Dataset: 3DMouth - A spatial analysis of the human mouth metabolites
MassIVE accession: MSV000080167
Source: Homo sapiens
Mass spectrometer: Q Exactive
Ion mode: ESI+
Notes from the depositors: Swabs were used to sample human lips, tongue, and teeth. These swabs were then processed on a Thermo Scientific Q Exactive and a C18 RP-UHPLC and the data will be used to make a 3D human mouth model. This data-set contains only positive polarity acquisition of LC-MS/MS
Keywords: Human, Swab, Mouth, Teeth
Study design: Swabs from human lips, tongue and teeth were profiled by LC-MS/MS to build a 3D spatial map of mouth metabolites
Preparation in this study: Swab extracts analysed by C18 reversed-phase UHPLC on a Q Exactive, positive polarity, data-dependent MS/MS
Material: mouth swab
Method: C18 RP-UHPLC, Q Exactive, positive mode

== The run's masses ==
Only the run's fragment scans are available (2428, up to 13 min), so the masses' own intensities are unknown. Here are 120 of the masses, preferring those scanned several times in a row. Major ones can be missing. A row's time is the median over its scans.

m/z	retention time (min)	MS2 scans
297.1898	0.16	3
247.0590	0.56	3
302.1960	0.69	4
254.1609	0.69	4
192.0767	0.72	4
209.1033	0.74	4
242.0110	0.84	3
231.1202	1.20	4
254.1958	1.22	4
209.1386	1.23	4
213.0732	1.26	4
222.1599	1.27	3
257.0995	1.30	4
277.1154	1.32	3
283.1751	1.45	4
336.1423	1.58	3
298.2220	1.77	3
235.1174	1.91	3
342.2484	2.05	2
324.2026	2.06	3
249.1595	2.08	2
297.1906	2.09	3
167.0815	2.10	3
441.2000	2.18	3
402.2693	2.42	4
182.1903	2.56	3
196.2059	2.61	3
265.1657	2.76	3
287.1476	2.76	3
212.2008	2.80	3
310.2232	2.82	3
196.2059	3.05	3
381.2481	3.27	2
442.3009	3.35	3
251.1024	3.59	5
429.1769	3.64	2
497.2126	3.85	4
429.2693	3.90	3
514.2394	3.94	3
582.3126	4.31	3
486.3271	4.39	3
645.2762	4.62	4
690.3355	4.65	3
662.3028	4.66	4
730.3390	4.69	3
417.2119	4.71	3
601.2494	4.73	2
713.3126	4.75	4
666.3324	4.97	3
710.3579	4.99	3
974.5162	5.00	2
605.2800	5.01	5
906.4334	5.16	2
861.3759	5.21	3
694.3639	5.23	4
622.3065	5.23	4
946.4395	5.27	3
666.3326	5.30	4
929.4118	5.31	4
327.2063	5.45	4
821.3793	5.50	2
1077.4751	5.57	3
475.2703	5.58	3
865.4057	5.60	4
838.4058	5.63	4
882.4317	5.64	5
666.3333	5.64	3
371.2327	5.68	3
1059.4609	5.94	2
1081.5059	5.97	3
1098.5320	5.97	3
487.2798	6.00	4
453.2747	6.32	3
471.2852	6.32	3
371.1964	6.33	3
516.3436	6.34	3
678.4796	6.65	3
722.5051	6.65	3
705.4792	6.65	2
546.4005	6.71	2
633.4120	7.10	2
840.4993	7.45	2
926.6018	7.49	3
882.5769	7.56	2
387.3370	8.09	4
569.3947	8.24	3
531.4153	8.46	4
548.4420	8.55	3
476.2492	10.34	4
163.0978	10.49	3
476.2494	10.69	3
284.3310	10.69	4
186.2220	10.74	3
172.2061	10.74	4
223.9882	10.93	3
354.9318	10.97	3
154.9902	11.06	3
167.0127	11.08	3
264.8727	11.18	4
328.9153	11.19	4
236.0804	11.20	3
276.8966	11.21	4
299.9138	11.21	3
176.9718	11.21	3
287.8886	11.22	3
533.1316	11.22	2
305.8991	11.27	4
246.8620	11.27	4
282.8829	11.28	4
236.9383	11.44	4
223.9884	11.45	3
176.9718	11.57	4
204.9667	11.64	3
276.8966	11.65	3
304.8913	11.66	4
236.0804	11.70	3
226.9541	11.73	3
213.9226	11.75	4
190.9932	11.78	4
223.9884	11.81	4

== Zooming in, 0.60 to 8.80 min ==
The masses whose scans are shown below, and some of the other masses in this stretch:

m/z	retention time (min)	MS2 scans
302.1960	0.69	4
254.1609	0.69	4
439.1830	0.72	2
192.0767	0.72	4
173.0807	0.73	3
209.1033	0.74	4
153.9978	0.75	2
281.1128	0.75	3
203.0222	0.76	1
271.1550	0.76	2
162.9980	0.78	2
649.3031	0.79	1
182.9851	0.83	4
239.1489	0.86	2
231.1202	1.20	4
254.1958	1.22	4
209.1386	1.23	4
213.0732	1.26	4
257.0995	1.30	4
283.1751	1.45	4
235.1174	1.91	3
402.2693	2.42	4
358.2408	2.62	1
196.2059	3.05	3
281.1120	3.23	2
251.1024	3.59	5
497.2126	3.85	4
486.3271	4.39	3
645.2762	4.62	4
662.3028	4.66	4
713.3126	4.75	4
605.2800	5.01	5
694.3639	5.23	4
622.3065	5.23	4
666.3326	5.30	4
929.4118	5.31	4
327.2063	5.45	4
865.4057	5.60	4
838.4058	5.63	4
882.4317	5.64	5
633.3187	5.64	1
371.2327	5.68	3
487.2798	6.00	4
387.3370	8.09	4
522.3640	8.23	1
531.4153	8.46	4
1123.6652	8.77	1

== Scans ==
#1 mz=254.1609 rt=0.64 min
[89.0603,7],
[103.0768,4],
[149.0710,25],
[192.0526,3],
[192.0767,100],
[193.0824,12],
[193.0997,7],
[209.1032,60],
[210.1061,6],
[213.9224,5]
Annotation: Mass differences fit C2H7N to 209.1032. Fragments with one fitting formula: 89.0603 C4H9O2+. Formula: undetermined. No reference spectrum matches.

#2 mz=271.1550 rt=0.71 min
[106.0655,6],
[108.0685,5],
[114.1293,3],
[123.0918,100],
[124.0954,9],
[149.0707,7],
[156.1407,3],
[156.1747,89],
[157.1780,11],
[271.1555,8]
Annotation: Tentative composition C15H19N4O+.
Candidates for C15H18N4O [M+H]+, with the chance of each: 1,3-bis(5-amino-2-methylphenyl)urea, Cc1ccc(N)cc1NC(=O)Nc1cc(N)ccc1C: 0.45 | 1,3-bis(3-amino-4-methylphenyl)urea, Cc1ccc(NC(=O)Nc2ccc(C)c(N)c2)cc1N: 0.05 | 1,3-bis(3-amino-2-methylphenyl)urea, Cc1c(N)cccc1NC(=O)Nc1cccc(N)c1C: 0.03 | not listed: 0.47
Peak formulas, by exact mass: 271.1555: C15H19N4O+ precursor | 149.0707: C8H9N2O+ (C7H10N2 lost) | 123.0918: C7H11N2+ (C8H8N2O lost) | 106.0655: C7H8N+ (C8H11N3O lost)

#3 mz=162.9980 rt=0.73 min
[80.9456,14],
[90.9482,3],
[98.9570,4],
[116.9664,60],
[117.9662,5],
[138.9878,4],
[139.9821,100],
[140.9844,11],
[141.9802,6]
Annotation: Likely inorganic or metal-containing ion.

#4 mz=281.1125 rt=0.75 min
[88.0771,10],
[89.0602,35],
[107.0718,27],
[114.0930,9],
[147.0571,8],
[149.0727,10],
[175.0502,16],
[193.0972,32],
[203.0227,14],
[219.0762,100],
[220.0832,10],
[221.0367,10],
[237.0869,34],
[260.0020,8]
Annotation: Tentative composition C13H17N2O5+. This scan alone may not settle the call.
Candidates for C13H18N2O6 [M+H-H2O]+, with the chance of each: Cc1ccc(NC(=O)OCCO)cc1NC(=O)OCCO: 0.18 | not listed: 0.82
Peak formulas, by exact mass: 237.0869: C11H13N2O4+ (C2H4O lost) | 219.0762: C11H11N2O3+ (C2H6O2 lost) | 193.0972: C10H13N2O2+ (C3H4O3 lost) | 175.0502: C9H7N2O2+ (C4H10O3 lost) | 149.0727: C8H9N2O+ (C5H8O4 lost) | 147.0571: C8H7N2O+ (C5H10O4 lost) | 114.0930: C6H12NO+ (C7H5NO4 lost) | 107.0718: C4H11O3+ (C9H6N2O2 lost) | 89.0602: C4H9O2+ (C9H8N2O3 lost) | 88.0771: C4H10NO+ (C9H7NO4 lost)

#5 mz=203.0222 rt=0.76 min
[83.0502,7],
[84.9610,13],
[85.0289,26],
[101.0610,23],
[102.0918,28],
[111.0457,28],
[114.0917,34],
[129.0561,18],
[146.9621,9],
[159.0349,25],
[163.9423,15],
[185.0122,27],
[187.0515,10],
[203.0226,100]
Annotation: Mass differences fit H2O to 185.0122. Formula: undetermined. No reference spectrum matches.

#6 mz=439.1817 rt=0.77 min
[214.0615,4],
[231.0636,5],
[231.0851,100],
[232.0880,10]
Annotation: Tentative composition C18H24N8NaO4+. Another ion of the same compound would help confirm this.

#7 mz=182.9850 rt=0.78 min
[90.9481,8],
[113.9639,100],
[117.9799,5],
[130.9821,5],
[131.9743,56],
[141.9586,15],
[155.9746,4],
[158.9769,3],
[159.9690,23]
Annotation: Likely inorganic or metal-containing ion.

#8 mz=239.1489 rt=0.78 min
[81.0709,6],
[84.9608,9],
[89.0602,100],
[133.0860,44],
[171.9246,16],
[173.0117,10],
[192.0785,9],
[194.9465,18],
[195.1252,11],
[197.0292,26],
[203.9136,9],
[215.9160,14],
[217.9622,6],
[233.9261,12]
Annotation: C10H23O6+; most likely C10H22O6 as [M+H]+. No structure assigned.
Candidates for C10H22O6 [M+H]+, with the chance of each: pentaethylene glycol, OCCOCCOCCOCCOCCO: 0.40 | not listed: 0.60
Peak formulas, by exact mass: 195.1252: C8H19O5+ (C2H4O lost) | 89.0602: C4H9O2+ (C6H14O4 lost) | 81.0709: C6H9+

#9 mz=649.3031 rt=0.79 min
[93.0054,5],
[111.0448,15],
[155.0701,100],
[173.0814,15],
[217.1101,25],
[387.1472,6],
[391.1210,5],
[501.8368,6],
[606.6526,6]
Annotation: Tentative formulas, best first: C37H45O10+ 0.29. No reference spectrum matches.

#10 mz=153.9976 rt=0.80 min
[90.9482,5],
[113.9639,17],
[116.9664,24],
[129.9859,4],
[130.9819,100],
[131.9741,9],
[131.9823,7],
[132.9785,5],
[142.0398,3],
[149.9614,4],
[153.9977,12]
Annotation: Likely inorganic or metal-containing ion.

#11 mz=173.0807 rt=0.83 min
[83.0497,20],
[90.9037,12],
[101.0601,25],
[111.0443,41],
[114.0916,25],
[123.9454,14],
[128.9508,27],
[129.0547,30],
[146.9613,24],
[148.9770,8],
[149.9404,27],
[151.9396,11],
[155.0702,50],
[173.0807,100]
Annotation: Tentative composition C8H13O4+. May be an in-source fragment.

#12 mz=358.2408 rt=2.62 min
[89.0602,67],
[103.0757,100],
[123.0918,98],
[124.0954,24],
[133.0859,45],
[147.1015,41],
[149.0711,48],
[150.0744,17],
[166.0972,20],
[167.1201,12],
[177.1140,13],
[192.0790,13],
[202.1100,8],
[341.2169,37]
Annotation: C15H36NO8+; most likely C15H32O8 as [M+NH4]+. No structure assigned.
Candidates for C15H32O8 [M+NH4]+, with the chance of each: COCCOCCOCCOCCOCCOCCOCCO: 0.44 | not listed: 0.56
Peak formulas, by exact mass: 341.2169: C15H33O8+ (NH3 lost) | 177.1140: C8H17O4+ | 147.1015: C7H15O3+ | 103.0757: C5H11O2+ | 89.0602: C4H9O2+

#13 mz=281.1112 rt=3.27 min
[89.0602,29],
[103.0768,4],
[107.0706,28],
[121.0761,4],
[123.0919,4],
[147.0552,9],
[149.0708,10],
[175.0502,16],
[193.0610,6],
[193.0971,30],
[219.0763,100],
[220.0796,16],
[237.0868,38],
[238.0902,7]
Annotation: Tentative composition C13H17N2O5+. This scan alone may not settle the call.
Candidates for C13H18N2O6 [M+H-H2O]+, with the chance of each: Cc1ccc(NC(=O)OCCO)cc1NC(=O)OCCO: 0.18 | not listed: 0.82
Peak formulas, by exact mass: 237.0868: C11H13N2O4+ (C2H4O lost) | 219.0763: C11H11N2O3+ (C2H6O2 lost) | 193.0971: C10H13N2O2+ (C3H4O3 lost) | 193.0610: C9H9N2O3+ (C4H8O2 lost) | 175.0502: C9H7N2O2+ (C4H10O3 lost) | 149.0708: C8H9N2O+ (C5H8O4 lost) | 147.0552: C8H7N2O+ (C5H10O4 lost) | 123.0919: C7H11N2+ (C6H6O5 lost) | 121.0761: C7H9N2+ (C6H8O5 lost) | 107.0706: C4H11O3+ (C9H6N2O2 lost) | 103.0768: C5H11O2+ (C8H6N2O3 lost) | 89.0602: C4H9O2+ (C9H8N2O3 lost)

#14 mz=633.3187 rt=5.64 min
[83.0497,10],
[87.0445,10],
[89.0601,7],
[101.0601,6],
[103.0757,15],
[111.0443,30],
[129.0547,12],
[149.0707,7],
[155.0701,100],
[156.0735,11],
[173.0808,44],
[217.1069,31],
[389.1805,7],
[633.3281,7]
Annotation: Tentative composition C30H49O14+.
Peak formulas, by exact mass: 389.1805: C18H29O9+ | 217.1069: C10H17O5+ | 129.0547: C6H9O3+ | 111.0443: C6H7O2+ | 103.0757: C5H11O2+ | 101.0601: C5H9O2+ | 89.0601: C4H9O2+ | 87.0445: C4H7O2+ | 83.0497: C5H7O+

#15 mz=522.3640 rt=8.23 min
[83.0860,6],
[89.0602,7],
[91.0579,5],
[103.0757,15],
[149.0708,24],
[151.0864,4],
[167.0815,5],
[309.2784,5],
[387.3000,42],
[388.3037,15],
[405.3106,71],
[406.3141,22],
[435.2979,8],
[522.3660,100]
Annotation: Fragments with one fitting formula: 89.0602 C4H9O2+, 83.0860 C6H11+. Tentative formulas, best first: C26H52NO9+ 0.35. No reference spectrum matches.

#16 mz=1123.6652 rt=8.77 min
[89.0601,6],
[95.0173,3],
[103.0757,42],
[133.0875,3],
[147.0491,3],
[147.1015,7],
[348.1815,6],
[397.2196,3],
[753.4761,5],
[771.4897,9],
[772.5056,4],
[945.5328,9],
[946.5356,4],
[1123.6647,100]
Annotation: Fragments with one fitting formula: 89.0601 C4H9O2+. Formula: undetermined. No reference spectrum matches.

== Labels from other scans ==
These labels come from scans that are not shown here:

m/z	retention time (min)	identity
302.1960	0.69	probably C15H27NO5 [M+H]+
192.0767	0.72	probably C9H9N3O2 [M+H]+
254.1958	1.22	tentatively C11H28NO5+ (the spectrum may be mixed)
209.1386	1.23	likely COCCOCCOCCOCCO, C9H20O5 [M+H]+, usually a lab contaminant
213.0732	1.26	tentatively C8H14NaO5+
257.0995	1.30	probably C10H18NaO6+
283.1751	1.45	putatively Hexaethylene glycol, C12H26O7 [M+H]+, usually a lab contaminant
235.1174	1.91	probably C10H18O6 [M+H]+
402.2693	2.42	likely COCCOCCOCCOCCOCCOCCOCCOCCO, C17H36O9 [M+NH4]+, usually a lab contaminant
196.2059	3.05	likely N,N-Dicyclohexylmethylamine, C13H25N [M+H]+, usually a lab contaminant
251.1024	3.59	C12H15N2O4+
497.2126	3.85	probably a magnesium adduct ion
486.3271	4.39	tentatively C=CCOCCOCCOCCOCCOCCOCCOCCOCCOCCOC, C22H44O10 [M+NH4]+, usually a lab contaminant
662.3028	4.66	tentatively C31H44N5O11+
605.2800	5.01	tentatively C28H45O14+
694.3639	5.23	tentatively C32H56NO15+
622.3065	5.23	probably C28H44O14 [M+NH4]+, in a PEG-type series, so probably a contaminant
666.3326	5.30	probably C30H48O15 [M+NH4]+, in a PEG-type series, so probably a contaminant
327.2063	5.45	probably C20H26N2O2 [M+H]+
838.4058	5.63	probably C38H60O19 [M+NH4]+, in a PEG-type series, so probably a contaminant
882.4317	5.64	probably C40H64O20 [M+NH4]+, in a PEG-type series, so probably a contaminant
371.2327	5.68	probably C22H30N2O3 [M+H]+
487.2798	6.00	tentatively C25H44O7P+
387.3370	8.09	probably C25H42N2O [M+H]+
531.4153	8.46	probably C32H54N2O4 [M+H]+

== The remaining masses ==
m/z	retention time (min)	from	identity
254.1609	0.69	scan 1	no label
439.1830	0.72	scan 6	tentatively C18H24N8NaO4+
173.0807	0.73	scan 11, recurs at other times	tentatively C8H13O4+ (perhaps background, or a peak's tail)
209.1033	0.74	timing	probably [M+NH4]+ of the molecule that gives 192.0767 (C9H9N3O2)
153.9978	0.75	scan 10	probably an inorganic or metal-containing ion
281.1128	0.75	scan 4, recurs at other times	tentatively C13H17N2O5+ (perhaps background, or a peak's tail)
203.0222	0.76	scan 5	no label
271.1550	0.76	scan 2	tentatively C15H19N4O+
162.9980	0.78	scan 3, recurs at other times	probably an inorganic or metal-containing ion (perhaps background, or a peak's tail)
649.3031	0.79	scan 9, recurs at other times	no label (perhaps background, or a peak's tail)
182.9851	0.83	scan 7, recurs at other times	probably an inorganic or metal-containing ion (perhaps background, or a peak's tail)
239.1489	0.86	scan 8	probably C10H22O6 [M+H]+
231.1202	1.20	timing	probably [M+Na]+ of the molecule that gives 209.1386 (likely COCCOCCOCCOCCO), usually a lab contaminant
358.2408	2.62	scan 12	probably C15H32O8 [M+NH4]+, in a PEG-type series, so probably a contaminant
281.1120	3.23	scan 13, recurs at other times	tentatively C13H17N2O5+ (perhaps background, or a peak's tail)
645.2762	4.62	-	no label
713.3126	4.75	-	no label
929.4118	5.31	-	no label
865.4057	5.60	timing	probably [M+H]+ of the molecule that gives 882.4317 (C40H64O20), in a PEG-type series, so probably a contaminant
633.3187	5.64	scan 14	tentatively C30H49O14+
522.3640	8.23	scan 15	no label
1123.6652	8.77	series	likely a PEG-type polymer or detergent, one of a series 44.026 Da apart in neutral mass

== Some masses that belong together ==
- At 0.72 min, 2 masses probably come from one molecule, C9H9N3O2: 192.0767 [M+H]+ and 209.1033 [M+NH4]+.
- At 1.23 min, 2 masses probably come from one molecule, likely COCCOCCOCCOCCO (C9H20O5), usually a lab contaminant: 209.1386 [M+H]+ and 231.1202 [M+Na]+.
- At 5.64 min, 2 masses probably come from one molecule, C40H64O20, in a PEG-type series, so probably a contaminant: 882.4317 [M+NH4]+ and 865.4057 [M+H]+.